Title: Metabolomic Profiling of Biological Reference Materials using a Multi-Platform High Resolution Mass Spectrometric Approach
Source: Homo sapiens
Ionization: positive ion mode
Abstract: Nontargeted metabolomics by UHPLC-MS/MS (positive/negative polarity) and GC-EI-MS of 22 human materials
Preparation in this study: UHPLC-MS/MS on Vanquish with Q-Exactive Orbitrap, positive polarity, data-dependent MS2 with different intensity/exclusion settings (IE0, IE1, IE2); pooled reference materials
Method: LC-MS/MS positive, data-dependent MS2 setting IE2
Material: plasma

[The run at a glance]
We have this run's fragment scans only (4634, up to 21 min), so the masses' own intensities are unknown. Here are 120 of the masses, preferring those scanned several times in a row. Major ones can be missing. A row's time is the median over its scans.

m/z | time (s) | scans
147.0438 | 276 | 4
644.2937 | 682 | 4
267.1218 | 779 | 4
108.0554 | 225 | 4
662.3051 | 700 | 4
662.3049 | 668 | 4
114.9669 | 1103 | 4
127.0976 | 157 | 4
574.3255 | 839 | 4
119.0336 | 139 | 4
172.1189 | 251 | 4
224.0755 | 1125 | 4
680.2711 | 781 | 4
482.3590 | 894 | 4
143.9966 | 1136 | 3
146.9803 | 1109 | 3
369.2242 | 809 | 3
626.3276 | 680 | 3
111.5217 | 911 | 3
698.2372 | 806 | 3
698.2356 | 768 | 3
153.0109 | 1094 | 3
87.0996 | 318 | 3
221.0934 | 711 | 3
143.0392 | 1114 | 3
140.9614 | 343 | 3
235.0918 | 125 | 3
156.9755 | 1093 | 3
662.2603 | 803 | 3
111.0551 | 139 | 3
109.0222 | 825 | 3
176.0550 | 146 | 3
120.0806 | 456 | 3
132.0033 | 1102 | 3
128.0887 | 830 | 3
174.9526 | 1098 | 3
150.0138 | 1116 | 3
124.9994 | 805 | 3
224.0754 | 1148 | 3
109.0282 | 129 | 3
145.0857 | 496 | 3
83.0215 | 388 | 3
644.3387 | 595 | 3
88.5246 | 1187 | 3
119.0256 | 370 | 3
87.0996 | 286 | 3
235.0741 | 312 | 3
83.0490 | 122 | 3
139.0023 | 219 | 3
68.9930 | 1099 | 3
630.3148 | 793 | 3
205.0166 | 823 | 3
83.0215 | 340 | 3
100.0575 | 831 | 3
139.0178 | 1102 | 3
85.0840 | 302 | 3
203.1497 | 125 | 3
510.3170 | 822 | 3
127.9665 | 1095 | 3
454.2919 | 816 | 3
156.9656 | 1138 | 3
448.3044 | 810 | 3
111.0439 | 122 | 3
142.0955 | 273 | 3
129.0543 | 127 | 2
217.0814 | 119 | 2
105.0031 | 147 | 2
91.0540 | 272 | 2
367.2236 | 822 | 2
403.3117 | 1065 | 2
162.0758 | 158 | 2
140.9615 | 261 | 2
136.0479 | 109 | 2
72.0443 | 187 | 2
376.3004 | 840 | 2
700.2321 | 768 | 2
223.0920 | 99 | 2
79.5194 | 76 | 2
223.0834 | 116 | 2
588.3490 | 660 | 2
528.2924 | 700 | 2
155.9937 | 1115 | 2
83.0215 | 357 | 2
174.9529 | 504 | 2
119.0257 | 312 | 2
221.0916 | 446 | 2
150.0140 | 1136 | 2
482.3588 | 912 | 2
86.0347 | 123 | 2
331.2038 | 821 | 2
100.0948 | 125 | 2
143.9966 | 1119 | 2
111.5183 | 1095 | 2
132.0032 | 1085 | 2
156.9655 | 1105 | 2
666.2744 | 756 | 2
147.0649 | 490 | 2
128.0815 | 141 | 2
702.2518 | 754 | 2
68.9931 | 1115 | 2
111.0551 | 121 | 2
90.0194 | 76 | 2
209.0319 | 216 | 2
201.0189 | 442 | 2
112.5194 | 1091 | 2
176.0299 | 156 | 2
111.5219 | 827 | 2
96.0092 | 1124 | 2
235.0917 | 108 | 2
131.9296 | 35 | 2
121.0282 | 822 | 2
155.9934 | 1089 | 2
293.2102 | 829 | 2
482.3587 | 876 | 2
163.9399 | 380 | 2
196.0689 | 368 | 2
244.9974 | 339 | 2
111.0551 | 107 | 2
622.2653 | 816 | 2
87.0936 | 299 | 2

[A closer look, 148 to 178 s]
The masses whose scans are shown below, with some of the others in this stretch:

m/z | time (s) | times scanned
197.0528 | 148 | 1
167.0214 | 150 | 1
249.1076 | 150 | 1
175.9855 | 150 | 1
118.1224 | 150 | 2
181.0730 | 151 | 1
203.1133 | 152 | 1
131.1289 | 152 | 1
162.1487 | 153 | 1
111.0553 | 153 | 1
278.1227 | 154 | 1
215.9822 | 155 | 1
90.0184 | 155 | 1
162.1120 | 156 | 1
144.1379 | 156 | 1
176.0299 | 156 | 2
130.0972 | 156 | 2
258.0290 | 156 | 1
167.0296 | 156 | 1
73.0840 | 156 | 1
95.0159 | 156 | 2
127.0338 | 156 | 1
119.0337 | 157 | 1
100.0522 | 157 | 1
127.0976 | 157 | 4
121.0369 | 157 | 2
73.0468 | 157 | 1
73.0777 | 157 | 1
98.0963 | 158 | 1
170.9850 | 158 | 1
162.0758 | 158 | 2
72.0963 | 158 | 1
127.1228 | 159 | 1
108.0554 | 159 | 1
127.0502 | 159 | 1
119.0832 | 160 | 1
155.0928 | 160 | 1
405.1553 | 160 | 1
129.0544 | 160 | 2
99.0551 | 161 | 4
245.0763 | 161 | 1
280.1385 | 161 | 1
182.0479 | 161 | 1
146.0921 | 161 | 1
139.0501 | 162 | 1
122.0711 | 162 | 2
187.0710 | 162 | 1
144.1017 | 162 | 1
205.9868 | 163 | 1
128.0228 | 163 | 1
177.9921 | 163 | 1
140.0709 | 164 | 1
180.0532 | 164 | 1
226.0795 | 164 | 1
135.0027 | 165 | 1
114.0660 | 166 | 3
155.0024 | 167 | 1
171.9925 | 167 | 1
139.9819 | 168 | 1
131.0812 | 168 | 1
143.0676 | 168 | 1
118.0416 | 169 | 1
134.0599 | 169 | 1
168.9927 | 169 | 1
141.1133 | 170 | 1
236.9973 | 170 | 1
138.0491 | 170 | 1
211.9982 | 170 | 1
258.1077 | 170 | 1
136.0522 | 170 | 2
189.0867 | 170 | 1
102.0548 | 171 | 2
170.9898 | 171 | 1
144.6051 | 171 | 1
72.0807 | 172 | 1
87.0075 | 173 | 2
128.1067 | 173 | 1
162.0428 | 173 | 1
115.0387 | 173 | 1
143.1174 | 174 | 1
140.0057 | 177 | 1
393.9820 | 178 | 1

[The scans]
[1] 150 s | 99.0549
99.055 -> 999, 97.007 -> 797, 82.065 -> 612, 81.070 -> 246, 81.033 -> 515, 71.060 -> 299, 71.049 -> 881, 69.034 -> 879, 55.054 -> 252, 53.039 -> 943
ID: The ion is C4H7N2O+.

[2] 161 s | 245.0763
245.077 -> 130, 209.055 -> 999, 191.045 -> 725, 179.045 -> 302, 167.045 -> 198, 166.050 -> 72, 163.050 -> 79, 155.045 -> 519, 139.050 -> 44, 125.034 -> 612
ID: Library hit: Pseudouridine; C9H12N2O6; [M+H]+; n1c(O)ncc(C2OC(CO)C(O)C2O)c1O.
Annotated peaks:
- 245.077: C9H13N2O6+ precursor
- 209.055: C9H9N2O4+ loss of 2 H2O
- 191.045: C9H7N2O3+ loss of 3 H2O
- 179.045: C8H7N2O3+
- 167.045: C7H7N2O3+ loss of C2H6O3
- 166.050: C8H8NO3+ loss of CH5NO3
- 163.050: C8H7N2O2+
- 155.045: C6H7N2O3+ loss of C3H6O3
- 139.050: C6H7N2O2+ loss of C3H6O4
- 125.034: C5H5N2O2+ loss of C4H8O4

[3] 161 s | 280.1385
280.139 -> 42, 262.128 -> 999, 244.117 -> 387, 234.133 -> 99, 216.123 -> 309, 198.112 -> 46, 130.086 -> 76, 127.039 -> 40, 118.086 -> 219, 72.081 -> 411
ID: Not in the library, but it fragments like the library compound (CC(C)CC(NC(C=O)C(O)C(O)C(O)CO)C(=O)O) offset by -14.0157 = -CH2. Likely C11H21NO7, observed as [M+H]+. The link is tentative.
Annotated peaks:
- 280.139: C11H22NO7+ precursor
- 262.128: C11H20NO6+ loss of H2O
- 244.117: C11H18NO5+ loss of 2 H2O
- 234.133: C10H20NO5+ loss of CH2O2
- 216.123: C10H18NO4+ loss of CH2O2 + H2O
- 198.112: C10H16NO3+
- 127.039: C6H7O3+
- 118.086: C5H12NO2+ loss of C6H10O5
- 72.081: C4H10N+

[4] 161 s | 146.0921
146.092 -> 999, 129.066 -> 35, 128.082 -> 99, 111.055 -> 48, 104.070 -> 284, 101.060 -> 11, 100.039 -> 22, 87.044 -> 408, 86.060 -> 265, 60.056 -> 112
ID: C5H11N3O2, seen as [M+H]+. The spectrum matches 4-guanidinobutanoic acid, C(CN=C(N)N)CC(=O)O (MSI level 2). Isomers are not excluded.
Annotated peaks:
- 146.092: C5H12N3O2+ precursor
- 129.066: C5H9N2O2+ loss of NH3
- 128.082: C5H10N3O+ loss of H2O
- 111.055: C5H7N2O+ loss of H2O + NH3
- 104.070: C4H10NO2+ loss of CH2N2
- 87.044: C4H7O2+ loss of CH5N3
- 86.060: C4H8NO+ loss of CH4N2O

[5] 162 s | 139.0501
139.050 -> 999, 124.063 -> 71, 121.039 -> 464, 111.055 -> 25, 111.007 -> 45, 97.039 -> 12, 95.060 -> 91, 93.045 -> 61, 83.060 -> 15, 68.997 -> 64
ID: [M+H]+ of C6H6N2O2. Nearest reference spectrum Urocanic acid, n1c[nH]cc1C=CC(=O)O; the fit is partial, so an isomer is as likely.
Annotated peaks:
- 139.050: C6H7N2O2+ precursor
- 121.039: C6H5N2O+ loss of H2O
- 97.039: C4H5N2O+ loss of C2H2O
- 95.060: C5H7N2+ loss of CO2
- 93.045: C5H5N2+ loss of CH2O2

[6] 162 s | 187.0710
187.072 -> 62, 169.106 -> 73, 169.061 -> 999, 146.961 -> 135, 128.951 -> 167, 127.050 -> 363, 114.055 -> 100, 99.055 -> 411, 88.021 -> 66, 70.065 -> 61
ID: C7H11N2O4+; most likely C7H10N2O4 as [M+H]+. No structure assigned.
Annotated peaks:
- 187.072: C7H11N2O4+ precursor
- 169.061: C7H9N2O3+ loss of H2O
- 127.050: C5H7N2O2+ loss of C2H4O2
- 114.055: C5H8NO2+ loss of C2H3NO2
- 99.055: C4H7N2O+ loss of C3H4O3
- 70.065: C4H8N+ loss of C3H3NO4
Possible structures for C7H10N2O4 [M+H]+ (probability):
- 0.18 aspartyl-alanyl-diketopiperazine, CC1NC(=O)C(CC(=O)O)NC1=O
- 0.82 not listed

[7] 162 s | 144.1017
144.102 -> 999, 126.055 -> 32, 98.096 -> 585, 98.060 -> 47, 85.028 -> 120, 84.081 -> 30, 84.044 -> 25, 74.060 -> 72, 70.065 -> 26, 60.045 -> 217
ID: The ion is C7H14NO2+.
Annotated peaks:
- 144.102: C7H14NO2+ precursor
- 98.096: C6H12N+ loss of CH2O2
- 98.060: C5H8NO+ loss of C2H6O
- 85.028: C4H5O2+ loss of C3H9N
- 84.081: C5H10N+ loss of C2H4O2
- 84.044: C4H6NO+ loss of C3H8O
- 74.060: C3H8NO+ loss of C4H6O
- 70.065: C4H8N+ loss of C3H6O2
- 60.045: C2H6NO+ loss of C5H8O

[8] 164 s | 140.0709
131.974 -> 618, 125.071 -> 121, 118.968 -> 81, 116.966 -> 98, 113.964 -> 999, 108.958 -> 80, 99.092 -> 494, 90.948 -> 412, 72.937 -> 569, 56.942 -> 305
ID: Reads as inorganic or metal-containing ion.

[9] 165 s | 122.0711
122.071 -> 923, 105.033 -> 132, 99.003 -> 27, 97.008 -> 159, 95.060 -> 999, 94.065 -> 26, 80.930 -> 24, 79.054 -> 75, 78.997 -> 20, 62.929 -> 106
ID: The ion is C6H8N3+.
Annotated peaks:
- 122.071: C6H8N3+ precursor
- 95.060: C5H7N2+ loss of HCN

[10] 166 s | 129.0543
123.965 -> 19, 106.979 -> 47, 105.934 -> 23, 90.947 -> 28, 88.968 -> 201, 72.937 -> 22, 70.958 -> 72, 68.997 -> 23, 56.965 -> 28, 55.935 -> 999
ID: Tentative composition C6H9O3+. Much of the strong signal is not assigned to this ion.

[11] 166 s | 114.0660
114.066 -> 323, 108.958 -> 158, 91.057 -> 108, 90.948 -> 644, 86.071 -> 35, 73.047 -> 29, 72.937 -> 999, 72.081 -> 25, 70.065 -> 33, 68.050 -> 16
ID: The ion is C4H8N3O+. A better scan would help confirm this. Much of the strong signal is not assigned to this ion.

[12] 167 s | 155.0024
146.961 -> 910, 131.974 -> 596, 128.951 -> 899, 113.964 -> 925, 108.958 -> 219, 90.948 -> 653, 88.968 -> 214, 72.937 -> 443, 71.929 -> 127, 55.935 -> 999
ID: Reads as inorganic or metal-containing ion.

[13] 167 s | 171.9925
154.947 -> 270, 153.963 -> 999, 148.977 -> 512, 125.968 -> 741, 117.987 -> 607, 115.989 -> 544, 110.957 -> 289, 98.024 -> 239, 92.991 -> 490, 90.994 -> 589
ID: Fragments with one fitting formula: 98.024 C4H4NO2+. No confident formula. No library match.

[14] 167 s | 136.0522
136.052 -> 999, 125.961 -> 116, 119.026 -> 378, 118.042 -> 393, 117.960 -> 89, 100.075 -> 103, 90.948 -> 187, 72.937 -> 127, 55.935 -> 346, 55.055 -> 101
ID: Mass differences fit NH3 to 119.026, H2O to 118.042, HCl to 100.075. Fragments with one fitting formula: 100.075 C5H10NO+, 55.055 C4H7+. No confident formula. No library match.

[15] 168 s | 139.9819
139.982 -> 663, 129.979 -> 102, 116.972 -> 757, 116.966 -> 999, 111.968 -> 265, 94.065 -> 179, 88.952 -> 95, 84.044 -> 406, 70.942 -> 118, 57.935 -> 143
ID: Reads as inorganic or metal-containing ion.

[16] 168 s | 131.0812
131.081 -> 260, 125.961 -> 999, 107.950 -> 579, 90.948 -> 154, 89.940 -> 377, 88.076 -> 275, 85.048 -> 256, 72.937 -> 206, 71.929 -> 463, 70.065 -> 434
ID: The ion is C5H11N2O2+. Another ion of the same compound would help confirm this. Much of the strong signal is not assigned to this ion.

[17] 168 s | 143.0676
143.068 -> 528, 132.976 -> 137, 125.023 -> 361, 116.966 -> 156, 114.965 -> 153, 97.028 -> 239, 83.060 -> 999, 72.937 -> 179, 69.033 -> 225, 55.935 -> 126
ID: Fragments with one fitting formula: 97.028 C5H5O2+, 83.060 C4H7N2+, 69.033 C4H5O+. No confident formula. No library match.

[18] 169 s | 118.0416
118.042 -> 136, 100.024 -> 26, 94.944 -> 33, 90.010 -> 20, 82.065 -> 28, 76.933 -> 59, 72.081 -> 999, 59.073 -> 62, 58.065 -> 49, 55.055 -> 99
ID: Fragments with one fitting formula: 55.055 C4H7+. No confident formula. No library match.

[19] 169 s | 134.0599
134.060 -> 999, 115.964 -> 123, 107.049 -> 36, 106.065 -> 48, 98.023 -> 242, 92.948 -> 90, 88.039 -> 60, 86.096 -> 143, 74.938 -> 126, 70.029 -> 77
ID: Tentative composition C8H8NO+.

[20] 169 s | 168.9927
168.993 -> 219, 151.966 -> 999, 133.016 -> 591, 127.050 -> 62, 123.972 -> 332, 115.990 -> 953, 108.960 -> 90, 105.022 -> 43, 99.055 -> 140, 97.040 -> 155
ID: C4H7Cl2N2O+; most likely C4H6Cl2N2O as [M+H]+. No structure assigned.
Annotated peaks:
- 168.993: C4H7Cl2N2O+ precursor
- 151.966: C4H4Cl2NO+ loss of NH3
- 133.016: C4H6ClN2O+ loss of HCl
- 123.972: C3H4Cl2N+ loss of CH3NO
- 108.960: C3H3Cl2+ loss of CH4N2O
- 105.022: C3H6ClN2+ loss of CHClO
- 99.055: C4H7N2O+ loss of Cl2

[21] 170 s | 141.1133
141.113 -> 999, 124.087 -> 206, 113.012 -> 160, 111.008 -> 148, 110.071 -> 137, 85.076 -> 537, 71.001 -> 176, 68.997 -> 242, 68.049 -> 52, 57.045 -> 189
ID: C6H13N4+; most likely C6H12N4 as [M+H]+. No structure assigned.
Annotated peaks:
- 141.113: C6H13N4+ precursor
- 124.087: C6H10N3+ loss of NH3
- 110.071: C5H8N3+ loss of CH5N
- 85.076: C4H9N2+ loss of C2H4N2
- 68.049: C4H6N+ loss of C2H7N3
- 57.045: C2H5N2+ loss of C4H8N2

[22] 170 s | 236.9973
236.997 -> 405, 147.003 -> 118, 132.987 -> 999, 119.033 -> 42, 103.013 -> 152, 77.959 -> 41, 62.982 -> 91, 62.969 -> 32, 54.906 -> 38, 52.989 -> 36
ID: Reads as inorganic or metal-containing ion.

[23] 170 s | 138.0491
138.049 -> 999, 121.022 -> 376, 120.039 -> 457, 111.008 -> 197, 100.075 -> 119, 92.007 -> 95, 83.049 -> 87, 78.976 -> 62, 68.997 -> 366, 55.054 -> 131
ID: Mass differences fit NH3 to 121.022, H2O to 120.039, C2H6O to 92.007, C3H9N to 78.976. No confident formula. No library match.

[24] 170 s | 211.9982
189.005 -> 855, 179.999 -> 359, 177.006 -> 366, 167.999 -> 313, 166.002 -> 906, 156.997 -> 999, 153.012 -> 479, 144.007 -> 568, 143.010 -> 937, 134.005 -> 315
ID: Tentative composition C6H7NNaO4S+. Another ion of the same compound would help confirm this. Much of the strong signal is not assigned to this ion.

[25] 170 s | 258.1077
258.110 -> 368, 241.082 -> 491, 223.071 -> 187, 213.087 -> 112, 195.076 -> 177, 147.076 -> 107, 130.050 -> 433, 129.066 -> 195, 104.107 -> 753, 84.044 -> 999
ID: The ion is C10H16N3O5+. Another ion of the same compound would help confirm this.
Annotated peaks:
- 258.110: C10H16N3O5+ precursor
- 241.082: C10H13N2O5+ loss of NH3
- 223.071: C10H11N2O4+ loss of H2O + NH3
- 213.087: C9H13N2O4+ loss of CH3NO
- 195.076: C9H11N2O3+ loss of CH5NO2
- 147.076: C5H11N2O3+ loss of C5H5NO2
- 130.050: C5H8NO3+ loss of C5H8N2O2
- 129.066: C5H9N2O2+ loss of C5H7NO3
- 84.044: C4H6NO+ loss of C6H10N2O4

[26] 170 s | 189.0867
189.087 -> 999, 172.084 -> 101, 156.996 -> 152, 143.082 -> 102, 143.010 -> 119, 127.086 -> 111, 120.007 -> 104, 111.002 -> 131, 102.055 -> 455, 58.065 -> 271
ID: C7H13N2O4+; most likely C7H12N2O4 as [M+H]+. No structure assigned.
Annotated peaks:
- 189.087: C7H13N2O4+ precursor
- 143.082: C6H11N2O2+ loss of CH2O2
- 127.086: C6H11N2O+ loss of CH2O3
- 102.055: C4H8NO2+ loss of C3H5NO2
- 58.065: C3H8N+ loss of C4H5NO4
Possible structures for C7H12N2O4 [M+H]+ (probability):
- 0.14 2-[3-(carboxymethyl)imidazolidin-1-yl]acetic acid, O=C(O)CN1CCN(CC(=O)O)C1
- 0.86 not listed

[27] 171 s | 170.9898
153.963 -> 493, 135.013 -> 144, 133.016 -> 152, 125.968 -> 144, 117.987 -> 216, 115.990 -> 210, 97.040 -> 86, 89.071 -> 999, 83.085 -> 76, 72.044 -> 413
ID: Tentative composition C4H7Cl2N2O+. The selected precursor is its M+2 isotope peak.

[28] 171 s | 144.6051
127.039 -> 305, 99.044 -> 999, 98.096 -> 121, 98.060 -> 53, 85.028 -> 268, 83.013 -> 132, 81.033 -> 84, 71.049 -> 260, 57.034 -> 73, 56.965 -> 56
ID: No confident formula. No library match.

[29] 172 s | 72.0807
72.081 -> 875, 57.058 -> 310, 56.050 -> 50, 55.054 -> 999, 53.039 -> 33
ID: The ion is C4H10N+.
Annotated peaks:
- 72.081: C4H10N+ precursor
- 56.050: C3H6N+ loss of CH4
- 55.054: C4H7+ loss of NH3

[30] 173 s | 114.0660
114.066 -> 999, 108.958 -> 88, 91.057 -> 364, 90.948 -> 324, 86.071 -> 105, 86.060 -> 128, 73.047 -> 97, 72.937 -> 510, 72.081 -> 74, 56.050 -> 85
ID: The ion is C4H8N3O+. A better scan would help confirm this.

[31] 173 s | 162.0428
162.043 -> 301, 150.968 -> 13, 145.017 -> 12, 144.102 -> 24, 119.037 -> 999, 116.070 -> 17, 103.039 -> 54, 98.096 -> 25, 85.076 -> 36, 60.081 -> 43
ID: Tentative composition C6H9KN3+. Another ion of the same compound would help confirm this. Much of the strong signal is not assigned to this ion.

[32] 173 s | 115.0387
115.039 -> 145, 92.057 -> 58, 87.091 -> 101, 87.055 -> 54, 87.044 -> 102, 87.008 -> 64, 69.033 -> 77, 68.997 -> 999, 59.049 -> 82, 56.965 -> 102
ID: C5H7O3+; most likely C5H6O3 as [M+H]+. No structure assigned.
Annotated peaks:
- 115.039: C5H7O3+ precursor
- 87.044: C4H7O2+ loss of CO
- 87.008: C3H3O3+ loss of C2H4
- 69.033: C4H5O+ loss of CH2O2
- 68.997: C3HO2+ loss of C2H6O
- 59.049: C3H7O+ loss of C2O2

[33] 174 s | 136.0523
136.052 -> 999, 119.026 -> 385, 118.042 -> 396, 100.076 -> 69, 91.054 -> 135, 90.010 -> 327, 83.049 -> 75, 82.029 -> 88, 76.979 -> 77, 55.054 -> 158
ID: Mass differences fit NH3 to 119.026, H2O to 118.042, C2H6O to 90.010, C3H9N to 76.979. Fragments with one fitting formula: 100.076 C5H10NO+, 91.054 C7H7+, 83.049 C5H7O+, 82.029 C4H4NO+, 55.054 C4H7+. Often a marker: 91.054 (benzyl or tropylium); isomers are possible. No confident formula. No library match.

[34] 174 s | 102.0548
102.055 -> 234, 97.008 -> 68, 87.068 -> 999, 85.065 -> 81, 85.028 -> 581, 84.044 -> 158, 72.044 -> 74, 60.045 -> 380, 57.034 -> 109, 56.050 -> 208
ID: The ion is C4H8NO2+.
Annotated peaks:
- 102.055: C4H8NO2+ precursor
- 85.028: C4H5O2+ loss of NH3
- 84.044: C4H6NO+ loss of H2O
- 72.044: C3H6NO+ loss of CH2O
- 60.045: C2H6NO+ loss of C2H2O
- 57.034: C3H5O+ loss of CH3NO
- 56.050: C3H6N+ loss of CH2O2
Possible structures (probability):
- 0.23 .gamma.-Amino-.beta.-hydroxybutyric acid, NCC(O)CC(=O)O as [M+H-H2O]+
- 0.15 4-aminooxolan-2-one, NC1COC(=O)C1 as [M+H]+
- 0.06 beta-Homoserine, NC(CO)CC(=O)O as [M+H-H2O]+
- 0.56 not listed

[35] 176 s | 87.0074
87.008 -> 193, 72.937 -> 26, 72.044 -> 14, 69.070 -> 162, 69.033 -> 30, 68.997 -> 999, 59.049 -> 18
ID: The ion is C3H3O3+.
Annotated peaks:
- 87.008: C3H3O3+ precursor
- 68.997: C3HO2+ loss of H2O

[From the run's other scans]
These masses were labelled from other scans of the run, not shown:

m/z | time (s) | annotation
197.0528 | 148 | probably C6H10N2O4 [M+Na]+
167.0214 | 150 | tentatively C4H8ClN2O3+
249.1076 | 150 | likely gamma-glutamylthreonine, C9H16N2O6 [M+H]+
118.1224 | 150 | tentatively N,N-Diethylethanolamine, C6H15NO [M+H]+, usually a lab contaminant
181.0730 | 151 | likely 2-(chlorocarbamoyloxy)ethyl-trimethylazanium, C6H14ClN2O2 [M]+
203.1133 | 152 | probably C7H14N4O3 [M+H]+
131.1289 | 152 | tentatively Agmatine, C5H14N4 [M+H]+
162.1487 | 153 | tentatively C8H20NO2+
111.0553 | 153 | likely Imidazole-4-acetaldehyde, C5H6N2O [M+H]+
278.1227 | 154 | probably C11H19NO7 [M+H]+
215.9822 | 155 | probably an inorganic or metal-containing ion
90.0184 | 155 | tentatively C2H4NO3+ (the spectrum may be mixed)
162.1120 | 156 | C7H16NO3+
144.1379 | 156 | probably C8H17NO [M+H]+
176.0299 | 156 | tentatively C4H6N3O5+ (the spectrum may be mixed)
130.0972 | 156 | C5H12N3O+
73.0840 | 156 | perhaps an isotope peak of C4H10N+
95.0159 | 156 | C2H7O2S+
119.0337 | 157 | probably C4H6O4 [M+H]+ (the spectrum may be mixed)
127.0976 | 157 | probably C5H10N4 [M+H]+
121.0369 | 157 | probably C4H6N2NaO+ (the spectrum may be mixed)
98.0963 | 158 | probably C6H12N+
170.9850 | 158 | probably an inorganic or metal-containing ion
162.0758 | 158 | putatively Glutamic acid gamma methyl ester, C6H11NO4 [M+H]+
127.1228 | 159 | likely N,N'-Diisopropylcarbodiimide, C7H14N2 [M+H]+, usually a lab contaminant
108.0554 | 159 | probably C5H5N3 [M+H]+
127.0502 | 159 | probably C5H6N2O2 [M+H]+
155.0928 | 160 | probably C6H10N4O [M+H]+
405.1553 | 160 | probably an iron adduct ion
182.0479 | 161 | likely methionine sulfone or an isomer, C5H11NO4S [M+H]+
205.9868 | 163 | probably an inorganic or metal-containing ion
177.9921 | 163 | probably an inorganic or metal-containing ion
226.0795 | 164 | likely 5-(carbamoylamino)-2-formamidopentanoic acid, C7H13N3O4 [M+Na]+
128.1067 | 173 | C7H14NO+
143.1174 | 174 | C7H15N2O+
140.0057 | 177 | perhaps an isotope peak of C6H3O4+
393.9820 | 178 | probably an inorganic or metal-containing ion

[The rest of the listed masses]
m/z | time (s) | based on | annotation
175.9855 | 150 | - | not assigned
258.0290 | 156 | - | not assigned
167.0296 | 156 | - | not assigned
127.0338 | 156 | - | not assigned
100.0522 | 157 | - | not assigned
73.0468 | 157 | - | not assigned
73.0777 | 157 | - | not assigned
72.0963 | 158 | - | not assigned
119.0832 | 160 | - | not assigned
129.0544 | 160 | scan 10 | tentatively C6H9O3+ (the spectrum may be mixed)
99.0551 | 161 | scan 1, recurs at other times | probably C4H7N2O+ (perhaps background, or a peak's tail)
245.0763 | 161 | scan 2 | putatively Pseudouridine, C9H12N2O6 [M+H]+
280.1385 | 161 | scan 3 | probably C11H21NO7 [M+H]+
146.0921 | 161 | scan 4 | putatively 4-guanidinobutanoic acid, C5H11N3O2 [M+H]+
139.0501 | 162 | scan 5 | tentatively Urocanic acid or an isomer, C6H6N2O2 [M+H]+
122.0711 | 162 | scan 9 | C6H8N3+
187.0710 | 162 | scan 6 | probably C7H10N2O4 [M+H]+
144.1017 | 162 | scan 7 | C7H14NO2+
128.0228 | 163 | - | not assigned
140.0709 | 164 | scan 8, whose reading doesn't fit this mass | not assigned
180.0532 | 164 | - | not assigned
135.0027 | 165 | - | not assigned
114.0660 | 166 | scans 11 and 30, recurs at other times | probably C4H8N3O+ (the spectrum may be mixed) (perhaps background, or a peak's tail)
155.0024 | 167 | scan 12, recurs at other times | probably an inorganic or metal-containing ion (perhaps background, or a peak's tail)
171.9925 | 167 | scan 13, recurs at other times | not assigned (perhaps background, or a peak's tail)
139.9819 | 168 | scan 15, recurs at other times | probably an inorganic or metal-containing ion (perhaps background, or a peak's tail)
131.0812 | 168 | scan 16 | probably C5H11N2O2+ (the spectrum may be mixed)
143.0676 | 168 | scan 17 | not assigned
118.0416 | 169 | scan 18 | not assigned
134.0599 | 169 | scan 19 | tentatively C8H8NO+
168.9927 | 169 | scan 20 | probably C4H6Cl2N2O [M+H]+
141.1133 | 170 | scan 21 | probably C6H12N4 [M+H]+
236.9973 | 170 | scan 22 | probably an inorganic or metal-containing ion
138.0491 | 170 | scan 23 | not assigned
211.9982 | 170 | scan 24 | tentatively C6H7NNaO4S+ (the spectrum may be mixed)
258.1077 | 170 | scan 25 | probably C10H16N3O5+
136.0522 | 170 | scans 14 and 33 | not assigned
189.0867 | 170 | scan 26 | probably C7H12N2O4 [M+H]+
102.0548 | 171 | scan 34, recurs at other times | C4H8NO2+ (perhaps background, or a peak's tail)
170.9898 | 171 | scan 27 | perhaps an isotope peak of C4H7Cl2N2O+
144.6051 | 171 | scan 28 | not assigned
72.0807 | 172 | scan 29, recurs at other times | C4H10N+ (perhaps background, or a peak's tail)
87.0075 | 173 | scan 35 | C3H3O3+
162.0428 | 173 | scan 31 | tentatively C6H9KN3+ (the spectrum may be mixed)
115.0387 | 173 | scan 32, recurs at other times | probably C5H6O3 [M+H]+ (perhaps background, or a peak's tail)